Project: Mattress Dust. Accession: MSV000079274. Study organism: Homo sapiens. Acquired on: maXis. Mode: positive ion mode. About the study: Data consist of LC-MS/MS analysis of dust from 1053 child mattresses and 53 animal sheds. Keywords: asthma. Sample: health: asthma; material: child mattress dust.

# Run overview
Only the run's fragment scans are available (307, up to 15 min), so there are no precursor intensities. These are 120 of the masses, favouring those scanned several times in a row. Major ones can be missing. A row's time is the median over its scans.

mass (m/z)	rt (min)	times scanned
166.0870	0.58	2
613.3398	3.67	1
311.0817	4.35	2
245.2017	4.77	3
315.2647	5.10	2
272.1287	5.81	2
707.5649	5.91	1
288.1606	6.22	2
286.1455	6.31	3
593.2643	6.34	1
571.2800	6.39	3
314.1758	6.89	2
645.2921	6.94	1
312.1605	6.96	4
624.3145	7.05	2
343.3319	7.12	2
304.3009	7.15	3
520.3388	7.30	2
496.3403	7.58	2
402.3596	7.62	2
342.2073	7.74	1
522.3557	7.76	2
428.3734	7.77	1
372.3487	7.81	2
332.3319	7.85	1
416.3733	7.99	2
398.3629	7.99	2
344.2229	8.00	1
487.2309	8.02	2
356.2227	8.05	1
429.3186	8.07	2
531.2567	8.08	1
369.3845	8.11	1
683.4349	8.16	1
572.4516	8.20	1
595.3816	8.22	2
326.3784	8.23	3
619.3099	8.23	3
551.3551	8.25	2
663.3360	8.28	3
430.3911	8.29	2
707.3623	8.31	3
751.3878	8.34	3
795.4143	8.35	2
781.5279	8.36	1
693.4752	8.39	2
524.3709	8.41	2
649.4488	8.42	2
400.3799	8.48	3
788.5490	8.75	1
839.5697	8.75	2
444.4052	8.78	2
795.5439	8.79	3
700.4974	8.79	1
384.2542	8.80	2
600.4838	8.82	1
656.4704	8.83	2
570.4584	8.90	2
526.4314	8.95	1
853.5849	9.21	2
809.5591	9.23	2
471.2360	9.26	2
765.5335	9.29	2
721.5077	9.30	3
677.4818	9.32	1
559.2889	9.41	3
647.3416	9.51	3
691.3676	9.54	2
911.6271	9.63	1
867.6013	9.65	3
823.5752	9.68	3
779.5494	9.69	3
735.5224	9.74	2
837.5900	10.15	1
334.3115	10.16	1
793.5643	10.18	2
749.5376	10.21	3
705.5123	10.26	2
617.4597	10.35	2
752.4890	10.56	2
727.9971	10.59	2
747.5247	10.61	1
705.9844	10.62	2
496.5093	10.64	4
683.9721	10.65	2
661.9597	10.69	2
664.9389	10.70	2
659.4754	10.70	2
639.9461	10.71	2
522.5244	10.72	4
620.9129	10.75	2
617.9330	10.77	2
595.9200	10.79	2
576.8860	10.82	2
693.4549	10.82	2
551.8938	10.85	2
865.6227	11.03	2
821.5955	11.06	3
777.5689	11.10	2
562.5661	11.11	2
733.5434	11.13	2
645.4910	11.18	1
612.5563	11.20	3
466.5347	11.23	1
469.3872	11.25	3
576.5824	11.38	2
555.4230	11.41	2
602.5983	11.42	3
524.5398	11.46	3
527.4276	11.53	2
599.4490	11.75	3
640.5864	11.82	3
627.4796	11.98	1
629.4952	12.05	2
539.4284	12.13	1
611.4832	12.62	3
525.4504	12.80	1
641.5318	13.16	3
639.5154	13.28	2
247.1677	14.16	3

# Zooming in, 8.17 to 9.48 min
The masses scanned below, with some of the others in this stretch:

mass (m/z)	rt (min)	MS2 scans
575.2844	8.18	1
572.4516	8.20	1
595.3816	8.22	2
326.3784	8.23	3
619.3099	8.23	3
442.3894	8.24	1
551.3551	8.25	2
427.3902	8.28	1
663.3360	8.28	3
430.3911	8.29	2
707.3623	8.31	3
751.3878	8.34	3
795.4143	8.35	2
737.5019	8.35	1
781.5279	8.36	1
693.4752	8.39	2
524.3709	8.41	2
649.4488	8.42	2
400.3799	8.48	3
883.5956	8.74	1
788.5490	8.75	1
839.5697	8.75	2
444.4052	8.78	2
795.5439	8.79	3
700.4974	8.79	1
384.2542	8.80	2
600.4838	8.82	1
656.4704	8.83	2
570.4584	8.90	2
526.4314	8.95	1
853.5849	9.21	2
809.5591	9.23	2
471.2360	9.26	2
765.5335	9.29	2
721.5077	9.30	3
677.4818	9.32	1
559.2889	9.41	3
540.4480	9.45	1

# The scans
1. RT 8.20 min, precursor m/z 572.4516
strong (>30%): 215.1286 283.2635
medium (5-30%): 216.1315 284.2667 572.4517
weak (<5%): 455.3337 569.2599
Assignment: Best ion formula, uncertain: C32H62NO7+.
Fragment ions: 572.4517: C32H62NO7+ precursor | 283.2635: C18H35O2+ | 215.1286: C11H19O4+
Candidates for C32H62NO7 [M]+, with the chance of each: 14% CCCCCCCCCCCCCCCC(=O)OCC[N+](C)(CCO)CCOC(=O)CCCCCCCC(=O)O (in silico) | 86% other

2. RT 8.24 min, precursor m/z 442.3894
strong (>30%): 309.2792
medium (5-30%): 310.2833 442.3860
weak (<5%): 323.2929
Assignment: Best ion formula, uncertain: C26H52NO4+. Another ion of the same compound would help confirm this.
Fragment ions: 442.3860: C26H52NO4+ precursor | 309.2792: C20H37O2+

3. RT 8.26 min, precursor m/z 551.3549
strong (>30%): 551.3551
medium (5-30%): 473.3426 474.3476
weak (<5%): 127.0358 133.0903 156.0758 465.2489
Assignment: Best ion formula, uncertain: C29H52NaO8+.

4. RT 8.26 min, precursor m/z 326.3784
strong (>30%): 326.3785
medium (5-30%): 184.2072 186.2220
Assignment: [M]+ of C22H48N; a weak lead is Didecyl-dimethylammonium, CCCCCCCCCC[N+](C)(C)CCCCCCCCCC or something close to it. A better scan would help confirm this.
Fragment ions: 326.3785: C22H48N+ precursor | 186.2220: C12H28N+ | 184.2072: C12H26N+

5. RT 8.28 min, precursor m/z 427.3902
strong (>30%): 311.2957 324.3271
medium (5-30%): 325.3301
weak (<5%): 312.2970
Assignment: [M+H]+ of C25H50N2O3; a weak lead is carboxymethyl-dimethyl-[3-(octadecanoylamino)propyl]azanium, CCCCCCCCCCCCCCCCCC(=O)NCCC[N+](C)(C)CC(=O)[O-] or something close to it.
Fragment ions: 324.3271: C21H42NO+ | 311.2957: C20H39O2+

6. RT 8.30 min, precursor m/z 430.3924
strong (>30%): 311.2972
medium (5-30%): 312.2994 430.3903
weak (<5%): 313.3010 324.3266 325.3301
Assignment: [M]+ of C25H52NO4; a weak lead is bis(2-hydroxyethyl)-methyl-(2-octadecanoyloxyethyl)azanium, CCCCCCCCCCCCCCCCCC(=O)OCC[N+](C)(CCO)CCO or something close to it.
Fragment ions: 430.3903: C25H52NO4+ precursor | 311.2972: C20H39O2+

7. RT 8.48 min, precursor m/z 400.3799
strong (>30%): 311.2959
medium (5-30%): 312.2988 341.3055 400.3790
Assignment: [M]+ of C24H50NO3; a weak lead is 2-hydroxyethyl-dimethyl-(2-octadecanoyloxyethyl)azanium, CCCCCCCCCCCCCCCCCC(=O)OCC[N+](C)(C)CCO or something close to it.
Fragment ions: 400.3790: C24H50NO3+ precursor | 341.3055: C21H41O3+ loss of C3H9N | 311.2959: C20H39O2+ loss of C4H11NO

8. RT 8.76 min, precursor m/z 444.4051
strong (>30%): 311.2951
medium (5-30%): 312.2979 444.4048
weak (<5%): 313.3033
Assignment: Best ion formula, uncertain: C26H54NO4+.
Fragment ions: 444.4048: C26H54NO4+ precursor | 311.2951: C20H39O2+
Candidates for C26H54NO4 [M]+, with the chance of each: 11% CCCCCCCCCCCCCCCCCC(=O)OCC[N+](C)(C)CCOCCO (in silico) | 89% other

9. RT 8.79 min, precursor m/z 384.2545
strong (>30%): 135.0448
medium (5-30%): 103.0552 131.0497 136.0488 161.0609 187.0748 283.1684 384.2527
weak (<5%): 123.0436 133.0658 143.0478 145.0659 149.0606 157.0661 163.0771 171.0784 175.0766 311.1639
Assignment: C24H33NO3, seen as [M+H]+. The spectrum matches guineensine, CC(C)CNC(=O)C=CC=CCCCCCCC=Cc1ccc2c(c1)OCO2 (MSI level 2). Chain, branch and double-bond positions are not determined.
Fragment ions: 384.2527: C24H34NO3+ precursor | 283.1684: C19H23O2+ | 187.0748: C12H11O2+ | 175.0766: C11H11O2+ | 163.0771: C10H11O2+ | 161.0609: C10H9O2+ | 157.0661: C11H9O+ | 149.0606: C9H9O2+ | 145.0659: C10H9O+ | 135.0448: C8H7O2+ | 133.0658: C9H9O+ | 131.0497: C9H7O+ | 123.0436: C7H7O2+ | 103.0552: C8H7+

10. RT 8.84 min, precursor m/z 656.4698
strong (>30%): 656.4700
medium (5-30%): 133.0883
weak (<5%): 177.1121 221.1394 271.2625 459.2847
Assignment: Ranked ion formulas (unconfirmed): C36H66NO9+, score 0.10. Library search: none.

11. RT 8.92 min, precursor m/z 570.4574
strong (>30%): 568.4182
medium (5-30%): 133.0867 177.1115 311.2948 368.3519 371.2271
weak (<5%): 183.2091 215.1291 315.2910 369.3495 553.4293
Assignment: Likely formula C29H60O9 ([M+NH4]+, ion C29H64NO9+). Much of the strong signal is not assigned to this ion.

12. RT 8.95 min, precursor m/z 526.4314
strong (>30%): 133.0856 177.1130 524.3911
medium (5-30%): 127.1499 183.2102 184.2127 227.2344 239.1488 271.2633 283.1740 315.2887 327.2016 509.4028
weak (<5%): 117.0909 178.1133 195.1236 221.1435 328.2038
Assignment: Likely formula C27H56O8 ([M+NH4]+, ion C27H60NO8+).
Fragment ions: 509.4028: C27H57O8+ loss of NH3 | 327.2016: C14H31O8+ | 283.1740: C12H27O7+ | 271.2633: C17H35O2+ | 239.1488: C10H23O6+ | 195.1236: C8H19O5+ | 183.2102: C13H27+ | 127.1499: C9H19+ | 117.0909: C6H13O2+
Candidates for C27H56O8 [M+NH4]+, with the chance of each: 18% CCCCCCCCCCCCCOCCOCCOCCOCCOCCOCCOCCO | 15% CC(C)CCCCCCCCCCOCCOCCOCCOCCOCCOCCOCCO | 67% other

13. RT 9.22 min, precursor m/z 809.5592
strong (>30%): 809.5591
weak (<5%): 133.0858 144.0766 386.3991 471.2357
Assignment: The ion is C40H82NaO14+. Another ion of the same compound would help confirm this.

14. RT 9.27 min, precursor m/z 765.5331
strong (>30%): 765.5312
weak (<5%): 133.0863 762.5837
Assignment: Best ion formula, uncertain: C38H78NaO13+. Another ion of the same compound would help confirm this.
Fragment ions: 765.5312: C38H78NaO13+ precursor | 133.0863: C6H13O3+

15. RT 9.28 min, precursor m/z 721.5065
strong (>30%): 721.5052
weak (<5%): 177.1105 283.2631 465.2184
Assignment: Best ion formula, uncertain: C36H74NaO12+. Another ion of the same compound would help confirm this.

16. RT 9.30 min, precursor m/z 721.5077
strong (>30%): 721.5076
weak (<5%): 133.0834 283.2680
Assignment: Best ion formula, uncertain: C36H74NaO12+. Another ion of the same compound would help confirm this.

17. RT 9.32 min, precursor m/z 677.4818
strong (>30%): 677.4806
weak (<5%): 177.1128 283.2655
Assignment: [M+Na]+ of C34H70O11; a weak lead is CCCCCCCCCCCCCCOCCOCCOCCOCCOCCOCCOCCOCCOCCOCCO or something close to it. Likely class: Organooxygen compounds. Another ion of the same compound would help confirm this.
Fragment ions: 677.4806: C34H70NaO11+ precursor | 283.2655: C18H35O2+ | 177.1128: C8H17O4+

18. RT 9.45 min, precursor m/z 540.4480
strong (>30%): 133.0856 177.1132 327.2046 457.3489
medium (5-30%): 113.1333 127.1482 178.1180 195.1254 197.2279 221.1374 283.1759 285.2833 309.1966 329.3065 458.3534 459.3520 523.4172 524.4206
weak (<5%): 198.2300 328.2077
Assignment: Likely formula C28H58O8 ([M+NH4]+, ion C28H62NO8+).
Fragment ions: 327.2046: C14H31O8+ | 283.1759: C12H27O7+ | 197.2279: C14H29+ | 127.1482: C9H19+ | 113.1333: C8H17+
Candidates for C28H58O8 [M+NH4]+, with the chance of each: 49% CCCCCCCCCCCCCCOCCOCCOCCOCCOCCOCCOCCO | 51% other

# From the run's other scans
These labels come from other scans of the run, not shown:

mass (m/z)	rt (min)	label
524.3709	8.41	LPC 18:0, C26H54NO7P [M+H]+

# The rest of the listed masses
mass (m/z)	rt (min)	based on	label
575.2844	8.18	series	probably a PEG-type polymer or detergent, in a series with steps of C2H4O
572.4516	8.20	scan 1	tentatively C32H62NO7+
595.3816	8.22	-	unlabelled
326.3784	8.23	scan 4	tentatively Didecyl-dimethylammonium or an isomer, C22H48N [M]+, usually a lab contaminant
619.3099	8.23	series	probably a PEG-type polymer or detergent, in a series with steps of C2H4O
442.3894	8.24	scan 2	tentatively C26H52NO4+
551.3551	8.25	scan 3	tentatively C29H52NaO8+
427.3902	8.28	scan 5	tentatively carboxymethyl-dimethyl-[3-(octadecanoylamino)propyl]azanium or an isomer, C25H50N2O3 [M+H]+, usually a lab contaminant
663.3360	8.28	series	probably a PEG-type polymer or detergent, in a series with steps of C2H4O
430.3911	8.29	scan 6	tentatively bis(2-hydroxyethyl)-methyl-(2-octadecanoyloxyethyl)azanium or an isomer, C25H52NO4 [M]+, usually a lab contaminant
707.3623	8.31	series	probably a PEG-type polymer or detergent, in a series with steps of C2H4O
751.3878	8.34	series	probably a PEG-type polymer or detergent, in a series with steps of C2H4O
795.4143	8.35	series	probably a PEG-type polymer or detergent, in a series with steps of C2H4O
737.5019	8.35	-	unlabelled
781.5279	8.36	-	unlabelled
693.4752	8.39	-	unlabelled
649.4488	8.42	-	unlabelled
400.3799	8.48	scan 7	tentatively 2-hydroxyethyl-dimethyl-(2-octadecanoyloxyethyl)azanium or an isomer, C24H50NO3 [M]+, usually a lab contaminant
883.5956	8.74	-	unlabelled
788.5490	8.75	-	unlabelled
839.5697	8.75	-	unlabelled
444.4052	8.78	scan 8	tentatively C26H54NO4+
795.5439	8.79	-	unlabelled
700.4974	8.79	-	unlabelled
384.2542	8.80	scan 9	putatively guineensine or an isomer, C24H33NO3 [M+H]+
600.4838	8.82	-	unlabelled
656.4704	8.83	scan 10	unlabelled
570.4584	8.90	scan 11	probably C29H60O9 [M+NH4]+ (the spectrum may be mixed)
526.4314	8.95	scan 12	probably C27H56O8 [M+NH4]+
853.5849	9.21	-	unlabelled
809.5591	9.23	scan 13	probably C40H82NaO14+
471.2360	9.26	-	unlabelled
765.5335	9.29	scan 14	tentatively C38H78NaO13+
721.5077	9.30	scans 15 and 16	tentatively C36H74NaO12+
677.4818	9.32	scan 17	tentatively CCCCCCCCCCCCCCOCCOCCOCCOCCOCCOCCOCCOCCOCCOCCO or an isomer, C34H70O11 [M+Na]+, usually a lab contaminant
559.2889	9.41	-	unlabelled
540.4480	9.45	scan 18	probably C28H58O8 [M+NH4]+